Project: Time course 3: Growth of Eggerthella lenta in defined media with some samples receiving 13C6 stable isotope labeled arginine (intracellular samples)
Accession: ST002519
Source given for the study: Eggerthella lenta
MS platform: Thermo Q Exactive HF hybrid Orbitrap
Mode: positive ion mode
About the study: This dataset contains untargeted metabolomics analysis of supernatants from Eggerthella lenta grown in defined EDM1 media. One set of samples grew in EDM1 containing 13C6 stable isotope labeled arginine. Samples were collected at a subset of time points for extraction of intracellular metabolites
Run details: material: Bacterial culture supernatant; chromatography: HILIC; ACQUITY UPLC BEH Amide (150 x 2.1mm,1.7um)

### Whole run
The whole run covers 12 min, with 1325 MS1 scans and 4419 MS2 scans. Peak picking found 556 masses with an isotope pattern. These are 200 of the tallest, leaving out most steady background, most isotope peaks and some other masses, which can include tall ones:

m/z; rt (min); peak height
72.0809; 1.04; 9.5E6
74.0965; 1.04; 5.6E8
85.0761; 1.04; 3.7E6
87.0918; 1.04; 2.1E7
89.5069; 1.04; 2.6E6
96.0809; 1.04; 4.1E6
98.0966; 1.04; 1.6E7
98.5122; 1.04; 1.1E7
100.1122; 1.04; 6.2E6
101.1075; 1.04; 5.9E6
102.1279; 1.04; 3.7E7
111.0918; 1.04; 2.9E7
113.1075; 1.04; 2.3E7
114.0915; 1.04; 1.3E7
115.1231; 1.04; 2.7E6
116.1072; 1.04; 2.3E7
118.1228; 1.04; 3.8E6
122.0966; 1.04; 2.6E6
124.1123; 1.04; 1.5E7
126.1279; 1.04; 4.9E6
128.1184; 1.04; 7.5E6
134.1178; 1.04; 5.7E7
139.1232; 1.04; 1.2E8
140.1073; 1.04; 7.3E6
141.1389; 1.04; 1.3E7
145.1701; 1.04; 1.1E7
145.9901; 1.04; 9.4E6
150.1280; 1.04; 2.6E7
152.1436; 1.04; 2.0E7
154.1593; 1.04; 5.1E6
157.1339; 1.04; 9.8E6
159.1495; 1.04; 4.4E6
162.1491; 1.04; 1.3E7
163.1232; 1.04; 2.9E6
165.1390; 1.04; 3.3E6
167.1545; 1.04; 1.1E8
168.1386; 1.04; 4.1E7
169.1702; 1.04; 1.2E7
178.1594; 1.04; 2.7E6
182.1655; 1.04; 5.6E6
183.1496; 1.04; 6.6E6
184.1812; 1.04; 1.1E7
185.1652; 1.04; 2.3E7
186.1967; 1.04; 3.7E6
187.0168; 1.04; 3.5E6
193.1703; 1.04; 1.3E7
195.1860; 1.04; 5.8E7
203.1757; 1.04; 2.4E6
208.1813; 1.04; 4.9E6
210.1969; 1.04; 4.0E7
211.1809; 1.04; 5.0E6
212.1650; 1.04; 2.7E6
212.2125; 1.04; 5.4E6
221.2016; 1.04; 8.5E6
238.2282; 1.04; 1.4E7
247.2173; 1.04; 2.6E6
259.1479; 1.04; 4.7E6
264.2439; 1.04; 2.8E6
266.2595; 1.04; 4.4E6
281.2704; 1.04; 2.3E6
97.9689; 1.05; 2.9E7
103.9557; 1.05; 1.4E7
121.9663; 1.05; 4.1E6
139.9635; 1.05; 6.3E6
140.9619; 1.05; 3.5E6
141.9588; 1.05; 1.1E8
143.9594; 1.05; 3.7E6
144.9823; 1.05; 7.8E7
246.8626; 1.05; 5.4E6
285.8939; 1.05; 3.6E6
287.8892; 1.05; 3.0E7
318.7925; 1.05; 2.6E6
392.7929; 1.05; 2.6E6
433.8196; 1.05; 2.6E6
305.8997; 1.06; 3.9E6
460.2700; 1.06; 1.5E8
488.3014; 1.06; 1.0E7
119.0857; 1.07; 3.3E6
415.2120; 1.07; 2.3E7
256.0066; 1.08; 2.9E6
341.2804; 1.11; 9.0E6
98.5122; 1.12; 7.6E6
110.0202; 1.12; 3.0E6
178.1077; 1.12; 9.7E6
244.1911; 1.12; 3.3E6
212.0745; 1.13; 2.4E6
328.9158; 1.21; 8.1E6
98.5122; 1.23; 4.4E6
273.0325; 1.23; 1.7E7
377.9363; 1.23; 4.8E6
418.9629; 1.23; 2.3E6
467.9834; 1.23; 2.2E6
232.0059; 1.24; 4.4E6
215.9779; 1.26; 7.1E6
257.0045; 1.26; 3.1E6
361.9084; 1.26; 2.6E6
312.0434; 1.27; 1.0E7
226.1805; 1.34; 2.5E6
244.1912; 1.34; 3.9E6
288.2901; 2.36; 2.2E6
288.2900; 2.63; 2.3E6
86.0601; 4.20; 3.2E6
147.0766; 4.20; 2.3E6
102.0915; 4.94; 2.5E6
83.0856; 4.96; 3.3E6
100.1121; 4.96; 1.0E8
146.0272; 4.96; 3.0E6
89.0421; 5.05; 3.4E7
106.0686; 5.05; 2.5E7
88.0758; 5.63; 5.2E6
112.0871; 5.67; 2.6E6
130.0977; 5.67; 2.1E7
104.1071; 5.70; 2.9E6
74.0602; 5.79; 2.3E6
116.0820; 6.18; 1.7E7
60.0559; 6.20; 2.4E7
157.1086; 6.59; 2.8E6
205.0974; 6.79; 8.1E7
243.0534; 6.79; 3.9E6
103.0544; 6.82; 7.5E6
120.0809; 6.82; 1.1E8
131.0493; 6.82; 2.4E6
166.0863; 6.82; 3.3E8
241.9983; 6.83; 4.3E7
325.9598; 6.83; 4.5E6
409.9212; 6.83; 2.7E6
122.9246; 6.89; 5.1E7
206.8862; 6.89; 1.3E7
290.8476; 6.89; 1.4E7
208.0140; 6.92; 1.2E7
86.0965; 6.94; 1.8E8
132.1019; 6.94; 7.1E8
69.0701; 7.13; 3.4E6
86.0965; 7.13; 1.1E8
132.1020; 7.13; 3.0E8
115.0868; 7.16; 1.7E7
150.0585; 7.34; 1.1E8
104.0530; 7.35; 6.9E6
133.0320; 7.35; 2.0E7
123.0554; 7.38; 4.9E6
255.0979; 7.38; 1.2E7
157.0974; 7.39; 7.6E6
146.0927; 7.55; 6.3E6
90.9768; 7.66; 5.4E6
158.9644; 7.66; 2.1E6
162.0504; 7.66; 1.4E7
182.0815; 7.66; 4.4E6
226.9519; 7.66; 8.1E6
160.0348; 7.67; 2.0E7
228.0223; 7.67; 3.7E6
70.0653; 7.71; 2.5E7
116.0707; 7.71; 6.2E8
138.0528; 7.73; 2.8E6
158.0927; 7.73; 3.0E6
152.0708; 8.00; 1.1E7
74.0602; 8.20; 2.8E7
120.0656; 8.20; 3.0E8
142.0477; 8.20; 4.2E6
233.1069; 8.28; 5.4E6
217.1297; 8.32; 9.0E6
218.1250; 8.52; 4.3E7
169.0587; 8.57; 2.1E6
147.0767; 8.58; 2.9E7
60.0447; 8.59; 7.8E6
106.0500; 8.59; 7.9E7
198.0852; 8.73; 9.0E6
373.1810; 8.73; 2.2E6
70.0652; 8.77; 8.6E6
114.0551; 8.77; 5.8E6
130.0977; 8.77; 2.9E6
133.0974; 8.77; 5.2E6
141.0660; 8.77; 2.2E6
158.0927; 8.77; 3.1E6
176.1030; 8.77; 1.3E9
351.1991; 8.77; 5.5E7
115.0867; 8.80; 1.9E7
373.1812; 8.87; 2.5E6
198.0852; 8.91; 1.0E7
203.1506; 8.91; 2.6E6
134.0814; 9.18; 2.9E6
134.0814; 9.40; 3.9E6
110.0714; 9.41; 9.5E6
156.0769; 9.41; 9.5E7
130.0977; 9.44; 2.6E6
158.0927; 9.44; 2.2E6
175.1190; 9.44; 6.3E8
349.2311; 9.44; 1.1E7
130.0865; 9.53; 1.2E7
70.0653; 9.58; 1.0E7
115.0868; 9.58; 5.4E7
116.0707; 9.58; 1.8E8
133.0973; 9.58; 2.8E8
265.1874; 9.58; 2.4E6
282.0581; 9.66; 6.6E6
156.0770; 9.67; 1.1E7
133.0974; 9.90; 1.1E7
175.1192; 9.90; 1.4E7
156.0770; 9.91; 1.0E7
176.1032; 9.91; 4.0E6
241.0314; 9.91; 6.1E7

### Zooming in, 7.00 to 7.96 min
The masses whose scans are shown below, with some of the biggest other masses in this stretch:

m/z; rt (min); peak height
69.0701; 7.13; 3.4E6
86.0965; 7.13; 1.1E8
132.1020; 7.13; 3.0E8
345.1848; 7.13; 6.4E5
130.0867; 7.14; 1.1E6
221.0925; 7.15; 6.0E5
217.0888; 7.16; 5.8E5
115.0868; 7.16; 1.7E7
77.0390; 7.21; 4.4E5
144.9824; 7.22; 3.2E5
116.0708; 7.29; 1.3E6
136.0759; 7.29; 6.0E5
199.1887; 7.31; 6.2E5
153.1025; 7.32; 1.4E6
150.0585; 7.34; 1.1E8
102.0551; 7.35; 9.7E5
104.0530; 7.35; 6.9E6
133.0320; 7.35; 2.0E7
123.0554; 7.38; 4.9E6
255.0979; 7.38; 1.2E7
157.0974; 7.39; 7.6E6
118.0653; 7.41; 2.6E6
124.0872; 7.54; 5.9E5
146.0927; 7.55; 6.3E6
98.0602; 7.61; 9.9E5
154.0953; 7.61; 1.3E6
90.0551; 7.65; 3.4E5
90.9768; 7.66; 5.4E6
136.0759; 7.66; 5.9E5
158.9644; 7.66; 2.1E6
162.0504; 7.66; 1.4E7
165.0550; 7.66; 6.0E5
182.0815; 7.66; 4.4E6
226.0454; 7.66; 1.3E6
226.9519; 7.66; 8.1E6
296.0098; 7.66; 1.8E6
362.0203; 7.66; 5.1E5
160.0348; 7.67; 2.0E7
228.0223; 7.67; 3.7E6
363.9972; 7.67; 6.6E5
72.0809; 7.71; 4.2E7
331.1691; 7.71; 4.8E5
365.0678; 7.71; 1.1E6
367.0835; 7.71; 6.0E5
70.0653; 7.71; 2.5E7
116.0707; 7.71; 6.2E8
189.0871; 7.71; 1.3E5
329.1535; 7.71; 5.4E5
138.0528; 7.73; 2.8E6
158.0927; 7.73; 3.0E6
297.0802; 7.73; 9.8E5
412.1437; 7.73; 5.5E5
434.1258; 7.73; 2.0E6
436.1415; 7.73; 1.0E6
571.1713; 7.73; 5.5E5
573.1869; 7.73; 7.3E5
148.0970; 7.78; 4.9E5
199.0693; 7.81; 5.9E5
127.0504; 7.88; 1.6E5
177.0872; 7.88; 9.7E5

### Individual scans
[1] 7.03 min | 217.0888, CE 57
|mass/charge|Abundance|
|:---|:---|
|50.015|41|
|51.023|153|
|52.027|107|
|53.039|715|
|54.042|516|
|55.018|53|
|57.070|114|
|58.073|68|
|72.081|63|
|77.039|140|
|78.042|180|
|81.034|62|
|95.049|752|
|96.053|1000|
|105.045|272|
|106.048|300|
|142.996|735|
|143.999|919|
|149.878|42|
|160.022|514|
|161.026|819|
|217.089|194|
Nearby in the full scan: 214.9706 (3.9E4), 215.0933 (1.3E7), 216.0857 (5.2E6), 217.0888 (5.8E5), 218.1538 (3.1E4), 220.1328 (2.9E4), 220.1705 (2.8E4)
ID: Probably not a sample metabolite as such: magnesium adduct ion, MgC4H16N3O4Na+.

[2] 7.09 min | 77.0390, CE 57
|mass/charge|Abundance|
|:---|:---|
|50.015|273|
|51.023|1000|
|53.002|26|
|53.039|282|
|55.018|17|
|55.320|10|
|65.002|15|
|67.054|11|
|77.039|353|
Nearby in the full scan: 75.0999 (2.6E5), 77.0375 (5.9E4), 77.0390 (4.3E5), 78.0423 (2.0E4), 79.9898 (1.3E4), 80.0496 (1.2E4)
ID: [M+H-H2O]+ of C6H6O; best candidate, uncertain: Phenol, Oc1ccccc1.
Annotated peaks: m/z 50.015 C4H2+•; m/z 51.023 C4H3+ (C2H2 lost); m/z 77.039 C6H5+ precursor
Ranked candidates for C6H6O [M+H-H2O]+: Phenol, Oc1ccccc1 (0.66); not listed (0.34)

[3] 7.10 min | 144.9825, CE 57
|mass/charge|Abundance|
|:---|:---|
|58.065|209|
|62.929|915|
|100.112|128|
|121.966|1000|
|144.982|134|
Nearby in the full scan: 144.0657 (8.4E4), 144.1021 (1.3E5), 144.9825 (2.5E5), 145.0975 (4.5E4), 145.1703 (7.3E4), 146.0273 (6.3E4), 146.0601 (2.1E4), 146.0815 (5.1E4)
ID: Reads as inorganic or metal-containing ion.

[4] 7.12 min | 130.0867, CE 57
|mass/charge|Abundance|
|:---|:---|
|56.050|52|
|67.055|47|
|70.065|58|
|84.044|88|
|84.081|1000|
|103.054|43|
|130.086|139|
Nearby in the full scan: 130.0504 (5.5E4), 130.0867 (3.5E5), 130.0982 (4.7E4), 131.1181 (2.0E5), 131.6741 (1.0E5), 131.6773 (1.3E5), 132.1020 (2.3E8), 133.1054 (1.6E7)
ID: [M+H]+ of C6H11NO2; best candidate, uncertain: Pipecolic acid, O=C(O)C1CCCCN1. Likely class: Carboxylic acids and derivatives.
Annotated peaks: m/z 56.050 C3H6N+ (C3H6O2 lost); m/z 67.055 C5H7+ (CH5NO2 lost); m/z 70.065 C4H8N+ (C2H4O2 lost); m/z 84.044 C4H6NO+ (C2H6O lost); m/z 84.081 C5H10N+ (CH2O2 lost); m/z 130.086 C6H12NO2+ precursor
Ranked candidates for C6H11NO2 [M+H]+: Pipecolic acid, O=C(O)C1CCCCN1 (0.50); not listed (0.50)

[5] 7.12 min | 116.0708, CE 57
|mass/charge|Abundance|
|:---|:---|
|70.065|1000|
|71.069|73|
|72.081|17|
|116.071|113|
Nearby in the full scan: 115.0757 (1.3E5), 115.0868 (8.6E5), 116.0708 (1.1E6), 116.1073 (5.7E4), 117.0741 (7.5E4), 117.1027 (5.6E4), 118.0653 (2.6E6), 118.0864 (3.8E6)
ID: C5H10NO2+; most likely C5H9NO2 as [M+H]+. No structure assigned. Likely class: Carboxylic acids and derivatives.
Annotated peaks: m/z 70.065 C4H8N+ (CH2O2 lost); m/z 116.071 C5H10NO2+ precursor
Ranked candidates for C5H9NO2 [M+H]+: Proline, O=C(O)C1CCCN1 (0.32); 2-amino-3-methylbut-3-enoic acid, C=C(C)C(N)C(=O)O (0.05); Allylglycine, C=CCC(N)C(=O)O (0.03); not listed (0.60)

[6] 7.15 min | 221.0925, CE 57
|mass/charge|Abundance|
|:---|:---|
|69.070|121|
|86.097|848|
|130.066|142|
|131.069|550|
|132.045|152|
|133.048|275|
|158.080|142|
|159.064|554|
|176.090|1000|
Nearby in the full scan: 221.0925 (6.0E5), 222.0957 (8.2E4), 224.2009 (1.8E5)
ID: Composition C11H13N2O3+; not identified further. This scan alone may not settle the call. Much of the strong signal is not assigned to this ion.

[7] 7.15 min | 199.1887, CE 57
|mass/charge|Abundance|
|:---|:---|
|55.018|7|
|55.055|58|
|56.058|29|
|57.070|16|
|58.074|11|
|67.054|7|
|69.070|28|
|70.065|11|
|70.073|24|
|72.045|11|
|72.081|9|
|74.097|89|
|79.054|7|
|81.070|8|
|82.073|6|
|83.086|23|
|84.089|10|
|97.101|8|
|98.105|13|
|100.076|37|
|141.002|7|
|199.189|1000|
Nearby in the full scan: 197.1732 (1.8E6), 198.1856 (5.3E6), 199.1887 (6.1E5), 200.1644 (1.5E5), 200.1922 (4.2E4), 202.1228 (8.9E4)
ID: Low-mass fragments fit 74.097 C4H12N+.

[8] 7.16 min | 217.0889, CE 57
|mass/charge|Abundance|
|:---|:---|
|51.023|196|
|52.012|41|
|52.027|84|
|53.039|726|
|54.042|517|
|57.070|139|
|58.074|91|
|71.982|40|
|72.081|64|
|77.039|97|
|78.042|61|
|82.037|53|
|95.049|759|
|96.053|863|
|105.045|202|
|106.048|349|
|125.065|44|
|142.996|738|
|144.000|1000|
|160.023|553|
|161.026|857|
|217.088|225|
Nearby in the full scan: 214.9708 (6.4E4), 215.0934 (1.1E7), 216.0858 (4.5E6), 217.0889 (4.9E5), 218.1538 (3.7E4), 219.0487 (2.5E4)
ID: Probably not a sample metabolite as such: magnesium adduct ion, MgC4H16N3O4Na+.

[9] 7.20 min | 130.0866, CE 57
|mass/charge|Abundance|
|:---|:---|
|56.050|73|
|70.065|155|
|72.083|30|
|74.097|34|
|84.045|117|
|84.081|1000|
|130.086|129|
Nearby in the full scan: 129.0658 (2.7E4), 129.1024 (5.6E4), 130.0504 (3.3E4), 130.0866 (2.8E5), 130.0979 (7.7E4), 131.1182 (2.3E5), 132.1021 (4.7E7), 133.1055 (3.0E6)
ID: [M+H]+ of C6H11NO2; best candidate, uncertain: Pipecolic acid, O=C(O)C1CCCCN1. Likely class: Carboxylic acids and derivatives.
Annotated peaks: m/z 56.050 C3H6N+ (C3H6O2 lost); m/z 70.065 C4H8N+ (C2H4O2 lost); m/z 84.045 C4H6NO+ (C2H6O lost); m/z 84.081 C5H10N+ (CH2O2 lost); m/z 130.086 C6H12NO2+ precursor
Ranked candidates for C6H11NO2 [M+H]+: Pipecolic acid, O=C(O)C1CCCCN1 (0.50); not listed (0.50)

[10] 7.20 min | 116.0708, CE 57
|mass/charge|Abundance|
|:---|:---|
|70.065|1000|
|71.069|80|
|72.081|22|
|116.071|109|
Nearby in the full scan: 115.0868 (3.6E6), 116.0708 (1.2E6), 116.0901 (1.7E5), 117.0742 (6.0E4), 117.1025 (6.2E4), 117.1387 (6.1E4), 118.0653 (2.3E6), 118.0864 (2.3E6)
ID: C5H10NO2+; most likely C5H9NO2 as [M+H]+. No structure assigned. Likely class: Carboxylic acids and derivatives.
Annotated peaks: m/z 70.065 C4H8N+ (CH2O2 lost); m/z 116.071 C5H10NO2+ precursor
Ranked candidates for C5H9NO2 [M+H]+: Proline, O=C(O)C1CCCN1 (0.32); 2-amino-3-methylbut-3-enoic acid, C=C(C)C(N)C(=O)O (0.04); Allylglycine, C=CCC(N)C(=O)O (0.03); not listed (0.61)

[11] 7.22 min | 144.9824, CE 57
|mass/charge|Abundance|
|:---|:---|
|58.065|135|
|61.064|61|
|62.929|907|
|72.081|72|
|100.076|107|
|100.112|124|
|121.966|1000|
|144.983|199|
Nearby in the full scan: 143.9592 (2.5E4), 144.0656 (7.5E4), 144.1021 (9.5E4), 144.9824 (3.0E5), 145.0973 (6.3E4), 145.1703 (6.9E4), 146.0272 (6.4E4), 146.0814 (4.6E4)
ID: Reads as inorganic or metal-containing ion. This scan alone may not settle the call.

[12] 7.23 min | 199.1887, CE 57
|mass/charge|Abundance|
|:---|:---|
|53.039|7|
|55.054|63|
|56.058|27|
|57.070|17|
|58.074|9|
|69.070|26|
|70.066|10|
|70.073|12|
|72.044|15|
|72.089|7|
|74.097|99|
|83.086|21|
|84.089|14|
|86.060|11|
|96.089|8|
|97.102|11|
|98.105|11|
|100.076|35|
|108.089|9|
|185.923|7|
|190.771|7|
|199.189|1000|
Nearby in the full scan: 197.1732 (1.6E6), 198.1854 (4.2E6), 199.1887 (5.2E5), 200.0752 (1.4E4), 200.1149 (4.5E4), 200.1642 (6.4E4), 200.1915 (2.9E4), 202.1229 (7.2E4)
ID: Low-mass fragments fit 74.097 C4H12N+.

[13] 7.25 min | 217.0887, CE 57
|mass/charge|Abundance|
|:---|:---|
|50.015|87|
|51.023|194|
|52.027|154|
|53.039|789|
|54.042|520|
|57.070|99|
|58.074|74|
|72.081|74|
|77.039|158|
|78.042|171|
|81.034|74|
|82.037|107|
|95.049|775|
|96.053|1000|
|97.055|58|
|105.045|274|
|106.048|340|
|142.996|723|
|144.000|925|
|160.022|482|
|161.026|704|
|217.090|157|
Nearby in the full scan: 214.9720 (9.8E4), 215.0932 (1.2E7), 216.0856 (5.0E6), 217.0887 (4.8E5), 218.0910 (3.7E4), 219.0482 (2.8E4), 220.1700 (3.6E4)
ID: Probably not a sample metabolite as such: magnesium adduct ion, MgC4H16N3O4Na+.

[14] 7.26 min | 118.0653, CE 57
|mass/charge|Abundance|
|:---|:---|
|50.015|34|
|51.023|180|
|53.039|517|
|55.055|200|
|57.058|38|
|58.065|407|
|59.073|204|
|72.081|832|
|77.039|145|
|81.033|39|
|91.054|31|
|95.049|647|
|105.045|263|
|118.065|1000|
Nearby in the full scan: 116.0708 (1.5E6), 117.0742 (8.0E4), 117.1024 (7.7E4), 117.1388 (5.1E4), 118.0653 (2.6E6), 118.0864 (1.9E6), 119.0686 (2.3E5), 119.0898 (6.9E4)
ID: Composition C8H8N+; not identified further.

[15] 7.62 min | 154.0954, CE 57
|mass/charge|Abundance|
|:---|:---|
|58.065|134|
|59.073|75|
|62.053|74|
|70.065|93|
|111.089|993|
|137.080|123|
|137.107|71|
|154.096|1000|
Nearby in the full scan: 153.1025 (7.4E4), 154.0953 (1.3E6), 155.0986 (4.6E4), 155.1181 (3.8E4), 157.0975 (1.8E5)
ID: [M+Na]+ of C5H13N3O; best candidate, uncertain: N-carbamoylputrescine, NCCCCNC(N)=O. Likely class: Carboximidic acids and derivatives. Another ion of the same compound would help confirm this.
Annotated peaks: m/z 58.065 C3H8N+ (C2H5N2NaO lost); m/z 70.065 C4H8N+ (CH5N2NaO lost); m/z 111.089 C4H12N2Na+ (HNCO lost); m/z 154.096 C5H13N3NaO+ precursor

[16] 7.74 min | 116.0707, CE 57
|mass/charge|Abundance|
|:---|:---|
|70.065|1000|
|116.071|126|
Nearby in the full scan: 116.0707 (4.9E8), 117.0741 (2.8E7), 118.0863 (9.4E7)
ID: [M+H]+ of C5H9NO2, probably Proline, O=C(O)C1CCCN1. Likely class: Carboxylic acids and derivatives. This scan alone may not settle the call.
Annotated peaks: m/z 70.065 C4H8N+ pyrrolinium (proline/pyrrolidine immonium); m/z 116.071 C5H10NO2+ precursor
Ranked candidates for C5H9NO2 [M+H]+: Proline, O=C(O)C1CCCN1 (0.86); not listed (0.14)

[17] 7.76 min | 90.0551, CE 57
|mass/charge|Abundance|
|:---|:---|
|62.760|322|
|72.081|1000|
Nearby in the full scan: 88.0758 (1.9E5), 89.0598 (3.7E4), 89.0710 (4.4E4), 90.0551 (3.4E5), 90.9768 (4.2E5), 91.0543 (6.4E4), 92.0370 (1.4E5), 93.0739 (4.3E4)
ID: Composition C3H8NO2+; not identified further. This scan alone may not settle the call. Much of the strong signal is not assigned to this ion.

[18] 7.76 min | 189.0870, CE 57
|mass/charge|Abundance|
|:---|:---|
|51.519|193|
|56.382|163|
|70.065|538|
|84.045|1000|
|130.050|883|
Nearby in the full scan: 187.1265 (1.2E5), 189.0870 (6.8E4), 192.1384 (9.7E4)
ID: [M+H]+ of C7H12N2O4; best candidate, uncertain: Aceglutamide, CC(=O)NC(CCC(N)=O)C(=O)O.
Annotated peaks: m/z 70.065 C4H8N+ (C3H5NO4 lost); m/z 84.045 C4H6NO+ (C3H7NO3 lost); m/z 130.050 C5H8NO3+ (C2H5NO lost)
Ranked candidates for C7H12N2O4 [M+H]+: Aceglutamide, CC(=O)NC(CCC(N)=O)C(=O)O (0.52); not listed (0.48)

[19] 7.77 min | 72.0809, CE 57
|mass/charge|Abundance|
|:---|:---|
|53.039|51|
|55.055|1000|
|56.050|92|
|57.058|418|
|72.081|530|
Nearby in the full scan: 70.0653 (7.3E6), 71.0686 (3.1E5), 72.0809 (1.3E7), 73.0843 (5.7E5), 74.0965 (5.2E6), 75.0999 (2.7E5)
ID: C4H10N+; most likely C4H9N as [M+H]+. No structure assigned.
Annotated peaks: m/z 55.055 C4H7+ (NH3 lost); m/z 56.050 C3H6N+ (CH4 lost); m/z 72.081 C4H10N+ precursor
Ranked candidates: Pyrrolidine, C1CCNC1 as [M+H]+ (0.25); 1-amino-2-methylpropan-2-ol, CC(C)(O)CN as [M+H-H2O]+ (0.05); not listed (0.70)

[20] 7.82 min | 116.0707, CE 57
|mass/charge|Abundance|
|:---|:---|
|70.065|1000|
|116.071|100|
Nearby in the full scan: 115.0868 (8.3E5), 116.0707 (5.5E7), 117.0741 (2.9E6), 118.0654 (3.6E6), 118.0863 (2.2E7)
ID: Composition C5H10NO2+; not identified further. Likely class: Carboxylic acids and derivatives. This scan alone may not settle the call.
Annotated peaks: m/z 70.065 C4H8N+ (CH2O2 lost); m/z 116.071 C5H10NO2+ precursor
Ranked candidates for C5H9NO2 [M+H]+: Proline, O=C(O)C1CCCN1 (0.32); 2-amino-3-methylbut-3-enoic acid, C=C(C)C(N)C(=O)O (0.03); not listed (0.65)

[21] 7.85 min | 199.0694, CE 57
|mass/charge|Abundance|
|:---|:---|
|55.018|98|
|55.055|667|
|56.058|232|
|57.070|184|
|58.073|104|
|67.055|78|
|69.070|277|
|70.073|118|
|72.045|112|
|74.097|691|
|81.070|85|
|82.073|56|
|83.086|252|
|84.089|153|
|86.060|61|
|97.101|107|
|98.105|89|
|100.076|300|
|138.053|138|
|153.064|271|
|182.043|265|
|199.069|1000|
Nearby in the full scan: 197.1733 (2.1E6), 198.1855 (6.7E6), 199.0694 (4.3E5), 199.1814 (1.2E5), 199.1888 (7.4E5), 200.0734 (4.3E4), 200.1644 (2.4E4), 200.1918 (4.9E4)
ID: C6H12N2NaO4+; most likely C6H12N2O4 as [M+Na]+. No structure assigned. Another ion of the same compound would help confirm this. The spectrum may be mixed.
Annotated peaks: m/z 55.018 C3H3O+ (C3H9N2NaO3 lost); m/z 55.055 C4H7+ (C2H5N2NaO4 lost); m/z 57.070 C4H9+ (C2H3N2NaO4 lost); m/z 67.055 C5H7+ (CH5N2NaO4 lost); m/z 69.070 C5H9+ (CH3N2NaO4 lost); m/z 72.045 C3H6NO+ (C3H6NNaO3 lost); m/z 74.097 C4H12N+ (C2NNaO4 lost); m/z 81.070 C6H9+ (H3N2NaO4 lost); m/z 83.086 C6H11+ (HN2NaO4 lost); m/z 86.060 C4H8NO+ (C2H4NNaO3 lost); m/z 100.076 C5H10NO+ (CH2NNaO3 lost); m/z 138.053 C5H9NNaO2+ (CH3NO2 lost); m/z 153.064 C5H10N2NaO2+ (CH2O2 lost); m/z 182.043 C6H9NNaO4+ (NH3 lost); m/z 199.069 C6H12N2NaO4+ precursor

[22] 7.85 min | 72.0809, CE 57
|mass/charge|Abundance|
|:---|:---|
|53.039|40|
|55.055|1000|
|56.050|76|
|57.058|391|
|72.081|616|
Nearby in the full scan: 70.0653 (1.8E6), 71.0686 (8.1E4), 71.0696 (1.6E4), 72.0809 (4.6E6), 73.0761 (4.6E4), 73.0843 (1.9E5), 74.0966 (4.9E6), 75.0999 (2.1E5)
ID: C4H10N+; most likely C4H9N as [M+H]+. No structure assigned.
Annotated peaks: m/z 55.055 C4H7+ (NH3 lost); m/z 56.050 C3H6N+ (CH4 lost); m/z 72.081 C4H10N+ precursor
Ranked candidates: Pyrrolidine, C1CCNC1 as [M+H]+ (0.25); 1-amino-2-methylpropan-2-ol, CC(C)(O)CN as [M+H-H2O]+ (0.05); not listed (0.70)

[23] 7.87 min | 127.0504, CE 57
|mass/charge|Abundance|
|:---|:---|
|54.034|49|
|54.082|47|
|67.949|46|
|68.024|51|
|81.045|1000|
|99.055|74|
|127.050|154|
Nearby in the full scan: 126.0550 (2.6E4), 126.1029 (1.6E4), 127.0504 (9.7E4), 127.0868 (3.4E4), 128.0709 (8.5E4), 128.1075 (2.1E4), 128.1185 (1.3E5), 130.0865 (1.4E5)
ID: [M+H]+ of C5H6N2O2; best candidate, uncertain: 4-imidazoleacetic acid, O=C(O)Cc1cnc[nH]1. Likely class: Azoles.
Annotated peaks: m/z 54.034 C3H4N+ (C2H3NO2 lost); m/z 81.045 C4H5N2+ (CH2O2 lost); m/z 99.055 C4H7N2O+ (CO lost); m/z 127.050 C5H7N2O2+ precursor
Ranked candidates for C5H6N2O2 [M+H]+: 4-imidazoleacetic acid, O=C(O)Cc1cnc[nH]1 (0.55); 4,5-dihydropyrimidine-4-carboxylic acid, O=C(O)C1CC=NC=N1 (0.12); not listed (0.33)

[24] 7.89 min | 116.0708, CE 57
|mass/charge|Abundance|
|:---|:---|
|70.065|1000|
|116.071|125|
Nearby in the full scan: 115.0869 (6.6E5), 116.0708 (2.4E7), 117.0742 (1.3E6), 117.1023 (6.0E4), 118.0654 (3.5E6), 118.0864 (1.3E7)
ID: C5H10NO2+; most likely C5H9NO2 as [M+H]+. No structure assigned. Likely class: Carboxylic acids and derivatives. This scan alone may not settle the call.
Annotated peaks: m/z 70.065 C4H8N+ (CH2O2 lost); m/z 116.071 C5H10NO2+ precursor
Ranked candidates for C5H9NO2 [M+H]+: Proline, O=C(O)C1CCCN1 (0.29); not listed (0.71)

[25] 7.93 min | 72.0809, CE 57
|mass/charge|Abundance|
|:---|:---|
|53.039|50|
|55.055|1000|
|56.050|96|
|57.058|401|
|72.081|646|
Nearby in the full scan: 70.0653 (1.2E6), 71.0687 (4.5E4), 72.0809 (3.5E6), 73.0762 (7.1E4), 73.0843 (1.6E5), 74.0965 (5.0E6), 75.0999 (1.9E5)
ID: C4H10N+; most likely C4H9N as [M+H]+. No structure assigned.
Annotated peaks: m/z 55.055 C4H7+ (NH3 lost); m/z 56.050 C3H6N+ (CH4 lost); m/z 72.081 C4H10N+ precursor
Ranked candidates: Pyrrolidine, C1CCNC1 as [M+H]+ (0.25); 1-amino-2-methylpropan-2-ol, CC(C)(O)CN as [M+H-H2O]+ (0.05); not listed (0.70)

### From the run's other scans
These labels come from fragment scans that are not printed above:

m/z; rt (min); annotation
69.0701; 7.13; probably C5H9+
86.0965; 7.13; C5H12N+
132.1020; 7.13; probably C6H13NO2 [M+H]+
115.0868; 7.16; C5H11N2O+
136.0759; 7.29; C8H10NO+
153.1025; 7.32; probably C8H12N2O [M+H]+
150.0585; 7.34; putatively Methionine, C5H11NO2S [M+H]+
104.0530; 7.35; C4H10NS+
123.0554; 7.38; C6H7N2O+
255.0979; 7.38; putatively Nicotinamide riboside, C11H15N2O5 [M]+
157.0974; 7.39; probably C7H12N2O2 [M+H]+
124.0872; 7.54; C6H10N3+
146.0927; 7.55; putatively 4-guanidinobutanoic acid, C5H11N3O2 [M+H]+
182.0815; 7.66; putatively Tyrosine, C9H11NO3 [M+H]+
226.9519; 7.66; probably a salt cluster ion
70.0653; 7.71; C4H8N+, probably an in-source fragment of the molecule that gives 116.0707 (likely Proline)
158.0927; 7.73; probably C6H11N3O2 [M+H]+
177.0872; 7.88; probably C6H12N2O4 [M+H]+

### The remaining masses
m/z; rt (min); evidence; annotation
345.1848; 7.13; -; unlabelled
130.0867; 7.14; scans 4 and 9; tentatively Pipecolic acid, C6H11NO2 [M+H]+
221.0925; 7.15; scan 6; probably C11H13N2O3+ (the spectrum may be mixed)
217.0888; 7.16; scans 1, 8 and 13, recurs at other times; probably a magnesium adduct ion (perhaps background, or a peak's tail)
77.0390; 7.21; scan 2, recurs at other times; tentatively Phenol, C6H6O [M+H-H2O]+ (perhaps background, or a peak's tail)
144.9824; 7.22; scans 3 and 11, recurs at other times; probably an inorganic or metal-containing ion (perhaps background, or a peak's tail)
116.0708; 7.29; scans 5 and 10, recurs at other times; probably C5H9NO2 [M+H]+ (perhaps background, or a peak's tail)
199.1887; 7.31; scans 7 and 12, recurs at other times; unlabelled (perhaps background, or a peak's tail)
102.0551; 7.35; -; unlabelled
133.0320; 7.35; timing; probably [M+H-NH3]+ of the molecule that gives 150.0585 (putatively Methionine)
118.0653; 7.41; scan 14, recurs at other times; probably C8H8N+ (perhaps background, or a peak's tail)
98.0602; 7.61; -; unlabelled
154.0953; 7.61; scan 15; tentatively N-carbamoylputrescine, C5H13N3O [M+Na]+
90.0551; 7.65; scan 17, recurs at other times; probably C3H8NO2+ (the spectrum may be mixed) (perhaps background, or a peak's tail)
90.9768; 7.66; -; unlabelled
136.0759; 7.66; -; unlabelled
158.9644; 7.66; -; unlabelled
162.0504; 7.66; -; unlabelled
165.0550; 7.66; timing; probably [M+H-NH3]+ of the molecule that gives 182.0815 (putatively Tyrosine)
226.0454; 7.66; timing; probably [M+2Na-H]+ of the molecule that gives 182.0815 (putatively Tyrosine)
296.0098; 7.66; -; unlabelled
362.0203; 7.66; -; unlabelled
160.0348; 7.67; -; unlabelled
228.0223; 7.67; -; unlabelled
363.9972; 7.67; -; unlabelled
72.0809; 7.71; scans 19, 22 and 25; probably C4H9N [M+H]+
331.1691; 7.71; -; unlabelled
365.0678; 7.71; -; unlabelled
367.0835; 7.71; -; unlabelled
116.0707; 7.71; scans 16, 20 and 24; likely Proline, C5H9NO2 [M+H]+
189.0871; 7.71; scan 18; tentatively Aceglutamide, C7H12N2O4 [M+H]+
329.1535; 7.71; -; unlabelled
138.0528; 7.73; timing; probably [M+Na]+ of the molecule that gives 116.0707 (likely Proline)
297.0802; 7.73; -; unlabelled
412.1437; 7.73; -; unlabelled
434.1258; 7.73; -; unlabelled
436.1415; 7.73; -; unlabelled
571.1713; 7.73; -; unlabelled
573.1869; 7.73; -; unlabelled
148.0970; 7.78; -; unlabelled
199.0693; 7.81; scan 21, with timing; probably [M+Na]+ of the molecule that gives 177.0872 (C6H12N2O4)
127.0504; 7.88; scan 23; tentatively 4-imidazoleacetic acid, C5H6N2O2 [M+H]+

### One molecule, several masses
- At 7.34 min, 2 masses probably come from one molecule, putatively Methionine (C5H11NO2S): 150.0585 [M+H]+ and 133.0320 [M+H-NH3]+.
- At 7.66 min, 3 masses probably come from one molecule, putatively Tyrosine (C9H11NO3): 182.0815 [M+H]+, 226.0454 [M+2Na-H]+ and 165.0550 [M+H-NH3]+.
- At 7.71 min, 3 masses probably come from one molecule, likely Proline (C5H9NO2): 116.0707 [M+H]+, 138.0528 [M+Na]+ and 70.0653 fragment.
- At 7.88 min, 2 masses probably come from one molecule, C6H12N2O4: 177.0872 [M+H]+ and 199.0693 [M+Na]+.